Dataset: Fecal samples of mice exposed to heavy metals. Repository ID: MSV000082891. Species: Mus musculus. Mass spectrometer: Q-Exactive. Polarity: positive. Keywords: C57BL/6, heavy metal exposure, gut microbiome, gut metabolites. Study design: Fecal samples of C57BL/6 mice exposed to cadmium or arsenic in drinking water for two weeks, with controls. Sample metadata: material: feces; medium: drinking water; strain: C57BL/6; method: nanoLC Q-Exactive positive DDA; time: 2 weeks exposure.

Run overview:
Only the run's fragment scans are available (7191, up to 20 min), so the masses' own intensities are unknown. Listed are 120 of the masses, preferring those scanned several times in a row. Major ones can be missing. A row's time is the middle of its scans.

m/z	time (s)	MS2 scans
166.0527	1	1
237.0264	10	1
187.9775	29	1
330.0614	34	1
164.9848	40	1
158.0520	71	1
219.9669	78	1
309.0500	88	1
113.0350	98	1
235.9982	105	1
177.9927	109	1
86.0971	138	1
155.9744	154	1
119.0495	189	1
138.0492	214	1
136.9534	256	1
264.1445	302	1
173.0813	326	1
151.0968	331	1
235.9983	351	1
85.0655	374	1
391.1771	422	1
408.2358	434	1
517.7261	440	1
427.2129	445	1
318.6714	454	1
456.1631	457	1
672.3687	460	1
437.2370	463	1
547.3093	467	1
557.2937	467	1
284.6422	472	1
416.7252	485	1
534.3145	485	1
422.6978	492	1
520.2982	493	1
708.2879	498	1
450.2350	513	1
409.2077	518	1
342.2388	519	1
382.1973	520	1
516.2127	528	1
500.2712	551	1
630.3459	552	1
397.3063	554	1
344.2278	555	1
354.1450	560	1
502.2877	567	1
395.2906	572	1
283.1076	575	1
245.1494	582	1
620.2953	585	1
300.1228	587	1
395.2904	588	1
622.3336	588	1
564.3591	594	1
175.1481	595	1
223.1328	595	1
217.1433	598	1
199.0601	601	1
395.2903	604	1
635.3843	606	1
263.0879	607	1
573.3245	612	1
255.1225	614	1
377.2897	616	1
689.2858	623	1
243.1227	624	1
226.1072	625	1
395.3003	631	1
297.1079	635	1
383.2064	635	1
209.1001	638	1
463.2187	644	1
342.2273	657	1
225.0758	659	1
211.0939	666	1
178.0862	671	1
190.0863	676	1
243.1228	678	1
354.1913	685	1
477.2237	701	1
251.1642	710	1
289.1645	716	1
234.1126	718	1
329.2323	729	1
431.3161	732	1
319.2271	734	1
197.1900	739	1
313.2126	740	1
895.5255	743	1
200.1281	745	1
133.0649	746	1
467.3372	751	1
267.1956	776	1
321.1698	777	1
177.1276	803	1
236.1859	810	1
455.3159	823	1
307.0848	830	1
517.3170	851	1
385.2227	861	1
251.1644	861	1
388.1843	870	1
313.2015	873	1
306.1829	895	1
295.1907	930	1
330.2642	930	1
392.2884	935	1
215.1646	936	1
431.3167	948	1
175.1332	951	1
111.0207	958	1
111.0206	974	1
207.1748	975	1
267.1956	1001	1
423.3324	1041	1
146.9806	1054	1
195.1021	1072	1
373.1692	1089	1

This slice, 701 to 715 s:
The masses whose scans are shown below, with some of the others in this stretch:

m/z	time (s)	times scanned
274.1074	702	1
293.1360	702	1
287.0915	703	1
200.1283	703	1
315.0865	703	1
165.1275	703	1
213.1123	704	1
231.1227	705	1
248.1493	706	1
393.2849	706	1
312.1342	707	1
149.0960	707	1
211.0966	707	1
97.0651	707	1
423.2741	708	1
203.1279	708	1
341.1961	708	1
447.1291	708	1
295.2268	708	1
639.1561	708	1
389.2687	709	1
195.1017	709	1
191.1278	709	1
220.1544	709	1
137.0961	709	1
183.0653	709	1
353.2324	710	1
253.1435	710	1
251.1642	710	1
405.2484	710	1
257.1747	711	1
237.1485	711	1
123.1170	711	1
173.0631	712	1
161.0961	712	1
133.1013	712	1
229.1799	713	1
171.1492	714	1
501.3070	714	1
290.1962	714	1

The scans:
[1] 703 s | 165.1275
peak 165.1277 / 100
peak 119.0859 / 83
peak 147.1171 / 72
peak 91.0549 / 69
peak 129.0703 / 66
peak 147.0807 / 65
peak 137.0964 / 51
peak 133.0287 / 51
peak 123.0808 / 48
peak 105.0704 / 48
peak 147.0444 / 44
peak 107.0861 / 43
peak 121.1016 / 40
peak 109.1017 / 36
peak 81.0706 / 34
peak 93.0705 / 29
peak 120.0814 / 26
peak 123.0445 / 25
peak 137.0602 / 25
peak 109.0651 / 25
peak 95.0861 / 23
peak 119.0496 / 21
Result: Neutral losses: H2O to 147.1171, C2H4 to 137.0964, C3H6 to 123.0808, C2H6O to 119.0859. Ranked ion formulas (unconfirmed): C11H17O+, score 0.91. If C11H17O+: fragments: 147.1171 C11H15+, 137.0964 C9H13O+, 123.0808 C8H11O+, 121.1016 C9H13+, 119.0859 C9H11+, 109.1017 C8H13+, 109.0651 C7H9O+, 107.0861 C8H11+, 105.0704 C8H9+, 95.0861 C7H11+, 93.0705 C7H9+, 91.0549 C7H7+, 81.0706 C6H9+.

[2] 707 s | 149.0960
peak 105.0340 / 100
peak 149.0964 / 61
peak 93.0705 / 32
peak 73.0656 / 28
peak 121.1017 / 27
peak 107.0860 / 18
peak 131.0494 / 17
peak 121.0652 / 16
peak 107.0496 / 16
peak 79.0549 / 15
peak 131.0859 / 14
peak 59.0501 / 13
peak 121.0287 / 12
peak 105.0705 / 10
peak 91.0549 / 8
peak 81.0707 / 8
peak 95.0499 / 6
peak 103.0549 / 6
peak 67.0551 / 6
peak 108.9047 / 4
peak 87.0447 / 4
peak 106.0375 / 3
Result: The ion is C10H13O+.
Peaks: m/z 149.0964 C10H13O+ precursor | m/z 131.0859 C10H11+ (H2O lost) | m/z 121.1017 C9H13+ (CO lost) | m/z 121.0652 C8H9O+ (C2H4 lost) | m/z 107.0860 C8H11+ (C2H2O lost) | m/z 107.0496 C7H7O+ (C3H6 lost) | m/z 105.0705 C8H9+ (C2H4O lost) | m/z 105.0340 C7H5O+ (C3H8 lost) | m/z 103.0549 C8H7+ (C2H6O lost) | m/z 95.0499 C6H7O+ (C4H6 lost) | m/z 93.0705 C7H9+ (C3H4O lost) | m/z 91.0549 C7H7+ (C3H6O lost) | m/z 81.0707 C6H9+ (C4H4O lost) | m/z 79.0549 C6H7+ (C4H6O lost) | m/z 73.0656 C4H9O+ (C6H4 lost) | m/z 67.0551 C5H7+ (C5H6O lost) | m/z 59.0501 C3H7O+ (C7H6 lost)

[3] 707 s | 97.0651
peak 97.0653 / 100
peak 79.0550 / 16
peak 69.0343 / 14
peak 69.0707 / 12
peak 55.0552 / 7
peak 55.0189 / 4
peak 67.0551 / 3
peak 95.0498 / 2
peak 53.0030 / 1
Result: The ion is C6H9O+.
Peaks: m/z 97.0653 C6H9O+ precursor | m/z 79.0550 C6H7+ (H2O lost) | m/z 69.0707 C5H9+ (CO lost) | m/z 69.0343 C4H5O+ (C2H4 lost) | m/z 67.0551 C5H7+ (CH2O lost) | m/z 55.0552 C4H7+ (C2H2O lost) | m/z 55.0189 C3H3O+ (C3H6 lost) | m/z 53.0030 C3HO+ (C3H8 lost)

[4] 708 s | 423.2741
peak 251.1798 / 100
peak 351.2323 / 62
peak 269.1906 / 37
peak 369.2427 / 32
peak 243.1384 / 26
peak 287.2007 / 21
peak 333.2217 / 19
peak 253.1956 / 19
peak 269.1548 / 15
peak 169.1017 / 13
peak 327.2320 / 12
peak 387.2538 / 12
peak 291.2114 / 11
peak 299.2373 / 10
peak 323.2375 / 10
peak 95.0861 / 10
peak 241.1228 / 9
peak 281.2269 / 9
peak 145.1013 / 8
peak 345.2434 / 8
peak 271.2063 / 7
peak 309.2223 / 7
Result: Likely formula C24H38O6 ([M+H]+, ion C24H39O6+). Some main peaks are unassigned, so the spectrum may be mixed.

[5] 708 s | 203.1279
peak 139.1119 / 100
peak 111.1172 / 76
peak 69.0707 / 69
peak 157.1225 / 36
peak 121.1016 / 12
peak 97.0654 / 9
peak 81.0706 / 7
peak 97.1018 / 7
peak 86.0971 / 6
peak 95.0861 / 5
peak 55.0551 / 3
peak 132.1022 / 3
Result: The ion is C10H19O4+.
Peaks: m/z 157.1225 C9H17O2+ (CH2O2 lost) | m/z 139.1119 C9H15O+ (CH2O2 + H2O lost) | m/z 121.1016 C9H13+ | m/z 111.1172 C8H15+ (C2H4O4 lost) | m/z 97.1018 C7H13+ | m/z 97.0654 C6H9O+ | m/z 95.0861 C7H11+ | m/z 81.0706 C6H9+ | m/z 69.0707 C5H9+

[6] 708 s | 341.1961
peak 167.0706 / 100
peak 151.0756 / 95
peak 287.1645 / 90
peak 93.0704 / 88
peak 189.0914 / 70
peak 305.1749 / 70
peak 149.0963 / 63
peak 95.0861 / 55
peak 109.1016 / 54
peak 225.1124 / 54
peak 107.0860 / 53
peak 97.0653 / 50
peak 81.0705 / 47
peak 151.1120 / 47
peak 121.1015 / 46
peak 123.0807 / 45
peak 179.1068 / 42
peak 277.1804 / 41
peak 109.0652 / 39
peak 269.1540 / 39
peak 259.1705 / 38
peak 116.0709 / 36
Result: The ion is C18H29O6+.
Peaks: m/z 305.1749 C18H25O4+ (2 H2O lost) | m/z 287.1645 C18H23O3+ (3 H2O lost) | m/z 277.1804 C17H25O3+ (CH2O2 + H2O lost) | m/z 269.1540 C18H21O2+ | m/z 259.1705 C17H23O2+ | m/z 225.1124 C12H17O4+ | m/z 179.1068 C11H15O2+ | m/z 167.0706 C9H11O3+ | m/z 151.1120 C10H15O+ | m/z 151.0756 C9H11O2+ | m/z 149.0963 C10H13O+ | m/z 123.0807 C8H11O+ | m/z 121.1015 C9H13+ | m/z 109.1016 C8H13+ | m/z 109.0652 C7H9O+ | m/z 107.0860 C8H11+ | m/z 97.0653 C6H9O+ | m/z 95.0861 C7H11+ | m/z 93.0704 C7H9+ | m/z 81.0705 C6H9+

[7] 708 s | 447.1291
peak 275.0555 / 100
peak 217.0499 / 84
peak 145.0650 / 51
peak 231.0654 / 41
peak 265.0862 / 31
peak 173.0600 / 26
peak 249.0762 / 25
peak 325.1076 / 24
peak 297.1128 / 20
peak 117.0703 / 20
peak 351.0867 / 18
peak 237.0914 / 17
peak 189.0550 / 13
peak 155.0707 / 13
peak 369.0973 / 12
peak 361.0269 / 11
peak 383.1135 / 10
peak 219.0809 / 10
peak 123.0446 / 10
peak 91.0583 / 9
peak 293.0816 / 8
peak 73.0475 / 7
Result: Likely formula C22H22O10 ([M+H]+, ion C22H23O10+).
Chance of each structure for C22H22O10 [M+H]+: COc1cc(C2c3c(cc(OC)c(O)c3OC)C=C(C(=O)O)C2C(=O)O)cc(OC)c1O 0.11 | COc1cc(C=C2C(=O)OC(c3cc(OC)c(O)c(OC)c3)C2C(=O)O)cc(OC)c1O 0.09 | COC1=CC(=CC(C(=O)O)C(=Cc2cc(OC)c(O)c(OC)c2)C(=O)O)C=C(OC)C1=O 0.05 | something else 0.75
Peaks: m/z 383.1135 C21H19O7+ (CH2O2 + H2O lost) | m/z 369.0973 C20H17O7+ (C2H6O3 lost) | m/z 351.0867 C20H15O6+ | m/z 325.1076 C19H17O5+ | m/z 297.1128 C18H17O4+ | m/z 293.0816 C18H13O4+ | m/z 275.0555 C14H11O6+ | m/z 265.0862 C17H13O3+ | m/z 249.0762 C13H13O5+ | m/z 237.0914 C16H13O2+ | m/z 231.0654 C13H11O4+ | m/z 219.0809 C16H11O+ | m/z 217.0499 C12H9O4+ | m/z 189.0550 C11H9O3+ | m/z 173.0600 C11H9O2+ | m/z 155.0707 C8H11O3+ | m/z 145.0650 C10H9O+ | m/z 123.0446 C7H7O2+ | m/z 117.0703 C9H9+

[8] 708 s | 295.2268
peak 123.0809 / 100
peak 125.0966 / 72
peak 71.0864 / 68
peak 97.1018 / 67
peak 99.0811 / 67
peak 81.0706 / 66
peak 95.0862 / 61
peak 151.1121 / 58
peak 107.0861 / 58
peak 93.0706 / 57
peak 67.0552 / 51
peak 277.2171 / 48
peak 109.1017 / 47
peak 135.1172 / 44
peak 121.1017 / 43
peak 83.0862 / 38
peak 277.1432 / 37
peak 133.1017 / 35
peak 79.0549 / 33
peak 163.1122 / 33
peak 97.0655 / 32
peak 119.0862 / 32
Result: The ion is C18H31O3+.
Peaks: m/z 277.2171 C18H29O2+ (H2O lost) | m/z 163.1122 C11H15O+ | m/z 151.1121 C10H15O+ | m/z 135.1172 C10H15+ | m/z 133.1017 C10H13+ | m/z 125.0966 C8H13O+ | m/z 123.0809 C8H11O+ | m/z 121.1017 C9H13+ | m/z 119.0862 C9H11+ | m/z 109.1017 C8H13+ | m/z 107.0861 C8H11+ | m/z 99.0811 C6H11O+ | m/z 97.1018 C7H13+ | m/z 97.0655 C6H9O+ | m/z 95.0862 C7H11+ | m/z 93.0706 C7H9+ | m/z 83.0862 C6H11+ | m/z 81.0706 C6H9+ | m/z 79.0549 C6H7+ | m/z 71.0864 C5H11+ | m/z 67.0552 C5H7+

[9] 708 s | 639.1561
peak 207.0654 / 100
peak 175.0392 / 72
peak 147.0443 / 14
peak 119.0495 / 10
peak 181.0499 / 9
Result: The ion is C28H31O17+. Likely class: Organooxygen compounds.
Peaks: m/z 207.0654 C11H11O4+ | m/z 181.0499 C9H9O4+ | m/z 175.0392 C10H7O3+ | m/z 147.0443 C9H7O2+ | m/z 119.0495 C8H7O+

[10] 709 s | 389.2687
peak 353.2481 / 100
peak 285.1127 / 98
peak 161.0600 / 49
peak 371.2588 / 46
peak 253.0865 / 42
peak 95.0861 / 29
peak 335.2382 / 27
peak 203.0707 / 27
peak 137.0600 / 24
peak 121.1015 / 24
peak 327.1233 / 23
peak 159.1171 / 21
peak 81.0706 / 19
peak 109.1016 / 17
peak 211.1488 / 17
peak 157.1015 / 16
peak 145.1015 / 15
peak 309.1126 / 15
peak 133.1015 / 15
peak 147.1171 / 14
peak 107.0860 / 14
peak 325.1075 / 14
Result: The ion is C24H37O4+. Likely class: Steroids and steroid derivatives.
Peaks: m/z 371.2588 C24H35O3+ (H2O lost) | m/z 353.2481 C24H33O2+ (2 H2O lost) | m/z 335.2382 C24H31O+ (3 H2O lost) | m/z 211.1488 C16H19+ | m/z 203.0707 C12H11O3+ | m/z 161.0600 C10H9O2+ | m/z 159.1171 C12H15+ | m/z 157.1015 C12H13+ | m/z 147.1171 C11H15+ | m/z 145.1015 C11H13+ | m/z 137.0600 C8H9O2+ | m/z 133.1015 C10H13+ | m/z 121.1015 C9H13+ | m/z 109.1016 C8H13+ | m/z 107.0860 C8H11+ | m/z 95.0861 C7H11+ | m/z 81.0706 C6H9+

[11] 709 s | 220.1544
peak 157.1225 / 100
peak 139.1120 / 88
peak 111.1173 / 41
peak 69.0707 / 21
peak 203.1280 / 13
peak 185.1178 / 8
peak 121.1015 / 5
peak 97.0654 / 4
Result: Likely formula C10H18O4 ([M+NH4]+, ion C10H22NO4+).
Peaks: m/z 203.1280 C10H19O4+ (NH3 lost) | m/z 185.1178 C10H17O3+ (H2O + NH3 lost) | m/z 157.1225 C9H17O2+ (CH5NO2 lost) | m/z 139.1120 C9H15O+ | m/z 121.1015 C9H13+ | m/z 111.1173 C8H15+ | m/z 69.0707 C5H9+

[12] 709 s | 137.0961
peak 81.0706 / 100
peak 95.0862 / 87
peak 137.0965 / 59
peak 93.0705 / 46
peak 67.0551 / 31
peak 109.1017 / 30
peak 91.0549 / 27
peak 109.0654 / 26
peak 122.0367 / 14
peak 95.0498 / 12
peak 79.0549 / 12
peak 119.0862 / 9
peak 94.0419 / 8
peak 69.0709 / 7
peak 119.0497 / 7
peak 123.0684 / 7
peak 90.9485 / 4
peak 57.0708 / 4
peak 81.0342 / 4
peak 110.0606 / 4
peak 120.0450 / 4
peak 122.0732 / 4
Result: The ion is C9H13O+.
Peaks: m/z 137.0965 C9H13O+ precursor | m/z 119.0862 C9H11+ (H2O lost) | m/z 109.1017 C8H13+ (CO lost) | m/z 109.0654 C7H9O+ (C2H4 lost) | m/z 95.0862 C7H11+ (C2H2O lost) | m/z 95.0498 C6H7O+ (C3H6 lost) | m/z 93.0705 C7H9+ (C2H4O lost) | m/z 91.0549 C7H7+ (C2H6O lost) | m/z 81.0706 C6H9+ (C3H4O lost) | m/z 81.0342 C5H5O+ (C4H8 lost) | m/z 79.0549 C6H7+ (C3H6O lost) | m/z 69.0709 C5H9+ (C4H4O lost) | m/z 67.0551 C5H7+ (C4H6O lost) | m/z 57.0708 C4H9+ (C5H4O lost)

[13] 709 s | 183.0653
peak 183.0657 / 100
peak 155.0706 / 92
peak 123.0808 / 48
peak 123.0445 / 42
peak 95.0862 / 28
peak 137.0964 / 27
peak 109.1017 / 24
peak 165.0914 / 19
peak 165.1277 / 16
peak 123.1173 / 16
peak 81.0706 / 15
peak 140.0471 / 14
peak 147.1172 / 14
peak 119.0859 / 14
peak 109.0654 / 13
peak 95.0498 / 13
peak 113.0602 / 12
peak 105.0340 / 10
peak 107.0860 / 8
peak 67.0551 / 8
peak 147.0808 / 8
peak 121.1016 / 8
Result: Likely formula C9H10O4 ([M+H]+, ion C9H11O4+).
Peaks: m/z 183.0657 C9H11O4+ precursor | m/z 155.0706 C8H11O3+ (CO lost) | m/z 140.0471 C7H8O3+• | m/z 123.0445 C7H7O2+ (C2H4O2 lost) | m/z 113.0602 C6H9O2+ (C3H2O2 lost) | m/z 109.0654 C7H9O+ (C2H2O3 lost) | m/z 105.0340 C7H5O+ (C2H6O3 lost) | m/z 95.0862 C7H11+ (C2O4 lost) | m/z 95.0498 C6H7O+ (C3H4O3 lost) | m/z 81.0706 C6H9+ | m/z 67.0551 C5H7+

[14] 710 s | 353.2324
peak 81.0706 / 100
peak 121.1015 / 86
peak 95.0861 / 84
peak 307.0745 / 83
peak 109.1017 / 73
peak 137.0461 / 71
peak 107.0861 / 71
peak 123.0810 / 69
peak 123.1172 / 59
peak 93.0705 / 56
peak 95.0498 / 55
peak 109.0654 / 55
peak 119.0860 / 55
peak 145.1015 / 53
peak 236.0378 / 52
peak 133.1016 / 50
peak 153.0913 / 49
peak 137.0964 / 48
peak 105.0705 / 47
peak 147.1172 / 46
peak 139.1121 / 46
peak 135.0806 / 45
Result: The ion is C20H33O5+.
Peaks: m/z 153.0913 C9H13O2+ | m/z 147.1172 C11H15+ | m/z 145.1015 C11H13+ | m/z 139.1121 C9H15O+ | m/z 137.0964 C9H13O+ | m/z 135.0806 C9H11O+ | m/z 133.1016 C10H13+ | m/z 123.1172 C9H15+ | m/z 123.0810 C8H11O+ | m/z 121.1015 C9H13+ | m/z 119.0860 C9H11+ | m/z 109.1017 C8H13+ | m/z 109.0654 C7H9O+ | m/z 107.0861 C8H11+ | m/z 105.0705 C8H9+ | m/z 95.0861 C7H11+ | m/z 95.0498 C6H7O+ | m/z 93.0705 C7H9+ | m/z 81.0706 C6H9+

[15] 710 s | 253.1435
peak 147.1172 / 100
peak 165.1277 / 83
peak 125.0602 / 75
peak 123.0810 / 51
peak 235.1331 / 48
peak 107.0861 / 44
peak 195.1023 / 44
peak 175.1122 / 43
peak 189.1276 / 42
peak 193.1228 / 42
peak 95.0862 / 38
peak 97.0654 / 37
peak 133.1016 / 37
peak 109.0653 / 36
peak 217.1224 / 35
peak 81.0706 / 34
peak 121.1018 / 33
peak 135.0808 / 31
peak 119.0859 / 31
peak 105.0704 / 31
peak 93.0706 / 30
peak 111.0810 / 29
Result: The ion is C14H21O4+.
Peaks: m/z 235.1331 C14H19O3+ (H2O lost) | m/z 217.1224 C14H17O2+ (2 H2O lost) | m/z 195.1023 C11H15O3+ (C3H6O lost) | m/z 193.1228 C12H17O2+ (C2H4O2 lost) | m/z 189.1276 C13H17O+ (CH2O2 + H2O lost) | m/z 175.1122 C12H15O+ (C2H6O3 lost) | m/z 165.1277 C11H17O+ (C3H4O3 lost) | m/z 147.1172 C11H15+ | m/z 135.0808 C9H11O+ | m/z 133.1016 C10H13+ | m/z 125.0602 C7H9O2+ | m/z 123.0810 C8H11O+ | m/z 121.1018 C9H13+ | m/z 119.0859 C9H11+ | m/z 111.0810 C7H11O+ | m/z 109.0653 C7H9O+ | m/z 107.0861 C8H11+ | m/z 105.0704 C8H9+ | m/z 97.0654 C6H9O+ | m/z 95.0862 C7H11+ | m/z 93.0706 C7H9+ | m/z 81.0706 C6H9+

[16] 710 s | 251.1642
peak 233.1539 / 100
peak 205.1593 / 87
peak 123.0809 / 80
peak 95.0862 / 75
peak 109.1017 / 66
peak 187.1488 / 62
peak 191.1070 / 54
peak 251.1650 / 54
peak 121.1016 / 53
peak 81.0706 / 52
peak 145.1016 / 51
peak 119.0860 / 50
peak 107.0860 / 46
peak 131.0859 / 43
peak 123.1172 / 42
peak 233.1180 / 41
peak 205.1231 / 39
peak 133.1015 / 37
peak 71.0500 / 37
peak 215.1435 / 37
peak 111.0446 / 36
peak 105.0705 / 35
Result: Likely formula C15H22O3 ([M+H]+, ion C15H23O3+).
Peaks: m/z 251.1650 C15H23O3+ precursor | m/z 233.1539 C15H21O2+ (H2O lost) | m/z 215.1435 C15H19O+ (2 H2O lost) | m/z 205.1593 C14H21O+ (CH2O2 lost) | m/z 205.1231 C13H17O2+ (C2H6O lost) | m/z 191.1070 C12H15O2+ (C3H8O lost) | m/z 187.1488 C14H19+ (CH2O2 + H2O lost) | m/z 145.1016 C11H13+ | m/z 133.1015 C10H13+ | m/z 131.0859 C10H11+ | m/z 123.1172 C9H15+ | m/z 123.0809 C8H11O+ | m/z 121.1016 C9H13+ | m/z 119.0860 C9H11+ | m/z 111.0446 C6H7O2+ | m/z 109.1017 C8H13+ | m/z 107.0860 C8H11+ | m/z 105.0705 C8H9+ | m/z 95.0862 C7H11+ | m/z 81.0706 C6H9+ | m/z 71.0500 C4H7O+

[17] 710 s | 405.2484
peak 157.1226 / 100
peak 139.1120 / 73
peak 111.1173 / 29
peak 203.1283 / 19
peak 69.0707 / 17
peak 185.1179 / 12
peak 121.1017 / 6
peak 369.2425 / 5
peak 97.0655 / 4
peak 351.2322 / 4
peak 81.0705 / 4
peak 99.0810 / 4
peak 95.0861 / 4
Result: Comes out with scan 11, and the two masses fit one molecule, C10H18O4, as [M+NH4]+ there and [2M+H]+ here. So this ion is probably C20H37O8+.
Peaks: m/z 203.1283 C10H19O4+ | m/z 185.1179 C10H17O3+ | m/z 157.1226 C9H17O2+ | m/z 139.1120 C9H15O+ | m/z 121.1017 C9H13+ | m/z 111.1173 C8H15+ | m/z 97.0655 C6H9O+ | m/z 81.0705 C6H9+ | m/z 69.0707 C5H9+

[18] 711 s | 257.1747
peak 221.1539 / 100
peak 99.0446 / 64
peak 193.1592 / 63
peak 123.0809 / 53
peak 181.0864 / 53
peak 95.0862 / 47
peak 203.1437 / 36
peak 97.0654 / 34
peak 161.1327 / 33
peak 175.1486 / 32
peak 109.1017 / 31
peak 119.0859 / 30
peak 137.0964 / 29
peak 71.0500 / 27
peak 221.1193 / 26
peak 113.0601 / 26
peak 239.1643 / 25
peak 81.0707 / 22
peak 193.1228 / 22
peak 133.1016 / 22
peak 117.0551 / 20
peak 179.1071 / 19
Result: Likely formula C14H24O4 ([M+H]+, ion C14H25O4+).
Peaks: m/z 239.1643 C14H23O3+ (H2O lost) | m/z 221.1539 C14H21O2+ (2 H2O lost) | m/z 203.1437 C14H19O+ (3 H2O lost) | m/z 193.1592 C13H21O+ (CH2O2 + H2O lost) | m/z 193.1228 C12H17O2+ | m/z 179.1071 C11H15O2+ | m/z 175.1486 C13H19+ | m/z 161.1327 C12H17+ | m/z 137.0964 C9H13O+ | m/z 133.1016 C10H13+ | m/z 123.0809 C8H11O+ | m/z 119.0859 C9H11+ | m/z 117.0551 C5H9O3+ | m/z 113.0601 C6H9O2+ | m/z 109.1017 C8H13+ | m/z 99.0446 C5H7O2+ | m/z 97.0654 C6H9O+ | m/z 95.0862 C7H11+ | m/z 81.0707 C6H9+ | m/z 71.0500 C4H7O+

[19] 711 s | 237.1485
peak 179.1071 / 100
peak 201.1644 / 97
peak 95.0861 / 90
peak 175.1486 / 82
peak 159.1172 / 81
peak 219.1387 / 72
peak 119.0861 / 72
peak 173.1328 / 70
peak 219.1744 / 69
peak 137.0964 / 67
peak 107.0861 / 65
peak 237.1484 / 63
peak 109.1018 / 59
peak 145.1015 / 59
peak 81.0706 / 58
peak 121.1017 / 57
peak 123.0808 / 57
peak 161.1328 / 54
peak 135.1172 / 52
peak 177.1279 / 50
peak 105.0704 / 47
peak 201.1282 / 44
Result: The ion is C14H21O3+.
Peaks: m/z 237.1484 C14H21O3+ precursor | m/z 219.1387 C14H19O2+ (H2O lost) | m/z 201.1282 C14H17O+ (2 H2O lost) | m/z 179.1071 C11H15O2+ (C3H6O lost) | m/z 177.1279 C12H17O+ (C2H4O2 lost) | m/z 175.1486 C13H19+ (CH2O3 lost) | m/z 173.1328 C13H17+ (CH2O2 + H2O lost) | m/z 161.1328 C12H17+ (C2H4O3 lost) | m/z 159.1172 C12H15+ (C2H6O3 lost) | m/z 145.1015 C11H13+ (C3H8O3 lost) | m/z 137.0964 C9H13O+ | m/z 135.1172 C10H15+ | m/z 123.0808 C8H11O+ | m/z 121.1017 C9H13+ | m/z 119.0861 C9H11+ | m/z 109.1018 C8H13+ | m/z 107.0861 C8H11+ | m/z 105.0704 C8H9+ | m/z 95.0861 C7H11+ | m/z 81.0706 C6H9+

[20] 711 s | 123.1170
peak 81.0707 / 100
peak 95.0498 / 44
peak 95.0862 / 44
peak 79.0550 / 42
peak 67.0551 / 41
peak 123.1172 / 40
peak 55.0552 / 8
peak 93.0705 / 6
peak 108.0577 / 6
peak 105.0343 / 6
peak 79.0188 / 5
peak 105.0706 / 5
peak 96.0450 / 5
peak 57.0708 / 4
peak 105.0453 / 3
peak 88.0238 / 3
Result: The ion is C9H15+.
Peaks: m/z 123.1172 C9H15+ precursor | m/z 95.0862 C7H11+ (C2H4 lost) | m/z 93.0705 C7H9+ (C2H6 lost) | m/z 81.0707 C6H9+ (C3H6 lost) | m/z 79.0550 C6H7+ (C3H8 lost) | m/z 67.0551 C5H7+ (C4H8 lost) | m/z 55.0552 C4H7+ (C5H8 lost)

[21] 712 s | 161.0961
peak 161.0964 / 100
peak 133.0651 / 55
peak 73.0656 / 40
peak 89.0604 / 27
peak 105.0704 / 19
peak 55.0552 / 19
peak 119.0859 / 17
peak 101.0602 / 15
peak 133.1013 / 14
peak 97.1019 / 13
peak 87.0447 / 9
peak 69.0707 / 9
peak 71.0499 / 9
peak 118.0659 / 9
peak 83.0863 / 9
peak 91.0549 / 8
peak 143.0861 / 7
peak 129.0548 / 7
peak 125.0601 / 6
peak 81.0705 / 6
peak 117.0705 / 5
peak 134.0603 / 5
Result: The ion is C11H13O+.
Peaks: m/z 161.0964 C11H13O+ precursor | m/z 143.0861 C11H11+ (H2O lost) | m/z 133.1013 C10H13+ (CO lost) | m/z 133.0651 C9H9O+ (C2H4 lost) | m/z 119.0859 C9H11+ (C2H2O lost) | m/z 117.0705 C9H9+ (C2H4O lost) | m/z 105.0704 C8H9+ (C3H4O lost) | m/z 91.0549 C7H7+ (C4H6O lost) | m/z 81.0705 C6H9+ (C5H4O lost) | m/z 73.0656 C4H9O+ (C7H4 lost) | m/z 71.0499 C4H7O+ (C7H6 lost) | m/z 69.0707 C5H9+ (C6H4O lost) | m/z 55.0552 C4H7+

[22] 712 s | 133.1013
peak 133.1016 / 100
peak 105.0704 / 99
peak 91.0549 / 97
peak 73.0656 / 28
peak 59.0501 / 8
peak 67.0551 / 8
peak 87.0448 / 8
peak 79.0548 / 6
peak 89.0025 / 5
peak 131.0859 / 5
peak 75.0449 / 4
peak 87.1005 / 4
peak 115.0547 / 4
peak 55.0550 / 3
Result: The ion is C10H13+.
Peaks: m/z 133.1016 C10H13+ precursor | m/z 105.0704 C8H9+ (C2H4 lost) | m/z 91.0549 C7H7+ (C3H6 lost) | m/z 79.0548 C6H7+ (C4H6 lost) | m/z 67.0551 C5H7+ (C5H6 lost)

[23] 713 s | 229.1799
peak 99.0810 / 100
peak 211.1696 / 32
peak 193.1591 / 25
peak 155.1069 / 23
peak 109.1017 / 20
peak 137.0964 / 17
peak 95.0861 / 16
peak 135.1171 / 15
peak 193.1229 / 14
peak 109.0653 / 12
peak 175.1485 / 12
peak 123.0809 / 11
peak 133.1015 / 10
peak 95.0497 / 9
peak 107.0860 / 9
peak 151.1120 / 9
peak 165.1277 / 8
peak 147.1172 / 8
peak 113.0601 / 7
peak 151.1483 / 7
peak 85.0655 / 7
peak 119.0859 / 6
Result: Likely formula C13H24O3 ([M+H]+, ion C13H25O3+).
Peaks: m/z 211.1696 C13H23O2+ (H2O lost) | m/z 193.1591 C13H21O+ (2 H2O lost) | m/z 175.1485 C13H19+ (3 H2O lost) | m/z 165.1277 C11H17O+ | m/z 155.1069 C9H15O2+ (C4H10O lost) | m/z 151.1483 C11H19+ (C2H6O3 lost) | m/z 151.1120 C10H15O+ | m/z 147.1172 C11H15+ | m/z 135.1171 C10H15+ | m/z 133.1015 C10H13+ | m/z 123.0809 C8H11O+ | m/z 119.0859 C9H11+ | m/z 113.0601 C6H9O2+ | m/z 109.1017 C8H13+ | m/z 109.0653 C7H9O+ | m/z 107.0860 C8H11+ | m/z 99.0810 C6H11O+ | m/z 95.0861 C7H11+ | m/z 95.0497 C6H7O+ | m/z 85.0655 C5H9O+

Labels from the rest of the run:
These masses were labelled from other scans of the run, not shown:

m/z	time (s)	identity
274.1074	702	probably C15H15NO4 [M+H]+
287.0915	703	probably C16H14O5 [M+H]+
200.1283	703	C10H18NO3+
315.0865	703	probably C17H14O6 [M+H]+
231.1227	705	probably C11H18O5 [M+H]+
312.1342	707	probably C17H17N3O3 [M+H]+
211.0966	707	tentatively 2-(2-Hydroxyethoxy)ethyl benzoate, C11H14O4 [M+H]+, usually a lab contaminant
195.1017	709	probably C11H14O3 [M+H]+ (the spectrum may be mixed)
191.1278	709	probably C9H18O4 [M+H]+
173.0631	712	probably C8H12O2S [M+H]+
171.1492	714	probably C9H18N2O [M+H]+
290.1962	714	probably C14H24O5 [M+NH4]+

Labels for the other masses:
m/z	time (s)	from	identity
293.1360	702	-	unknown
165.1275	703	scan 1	unknown
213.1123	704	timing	probably [M+H-H2O]+ of the molecule that gives 231.1227 (C11H18O5)
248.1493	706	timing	probably [M+NH4]+ of the molecule that gives 231.1227 (C11H18O5)
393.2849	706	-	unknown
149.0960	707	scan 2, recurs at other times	C10H13O+ (perhaps background, or a peak's tail)
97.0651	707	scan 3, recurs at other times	C6H9O+ (perhaps background, or a peak's tail)
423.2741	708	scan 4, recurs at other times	probably C24H38O6 [M+H]+ (the spectrum may be mixed) (perhaps background, or a peak's tail)
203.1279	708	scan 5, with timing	probably [M+H]+ of the molecule that gives 220.1544 (C10H18O4)
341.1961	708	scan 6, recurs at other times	C18H29O6+ (perhaps background, or a peak's tail)
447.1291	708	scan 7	probably C22H22O10 [M+H]+
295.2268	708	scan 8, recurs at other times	C18H31O3+ (perhaps background, or a peak's tail)
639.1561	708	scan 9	C28H31O17+
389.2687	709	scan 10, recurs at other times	C24H37O4+ (perhaps background, or a peak's tail)
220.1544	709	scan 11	probably C10H18O4 [M+NH4]+
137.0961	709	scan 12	C9H13O+
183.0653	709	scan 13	probably C9H10O4 [M+H]+
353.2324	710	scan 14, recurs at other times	C20H33O5+ (perhaps background, or a peak's tail)
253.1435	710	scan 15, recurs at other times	C14H21O4+ (perhaps background, or a peak's tail)
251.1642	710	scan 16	probably C15H22O3 [M+H]+
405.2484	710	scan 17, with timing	probably [2M+H]+ of the molecule that gives 220.1544 (C10H18O4)
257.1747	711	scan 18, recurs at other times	probably C14H24O4 [M+H]+ (perhaps background, or a peak's tail)
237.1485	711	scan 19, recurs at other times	C14H21O3+ (perhaps background, or a peak's tail)
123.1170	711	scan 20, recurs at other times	C9H15+ (perhaps background, or a peak's tail)
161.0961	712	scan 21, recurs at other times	C11H13O+ (perhaps background, or a peak's tail)
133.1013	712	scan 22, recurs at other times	C10H13+ (perhaps background, or a peak's tail)
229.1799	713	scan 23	probably C13H24O3 [M+H]+
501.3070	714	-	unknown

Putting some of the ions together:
- At 705 s, 3 masses probably come from one molecule, C11H18O5: 231.1227 [M+H]+, 248.1493 [M+NH4]+ and 213.1123 [M+H-H2O]+.
- At 709 s, 3 masses probably come from one molecule, C10H18O4: 220.1544 [M+NH4]+, 203.1279 [M+H]+ and 405.2484 [2M+H]+.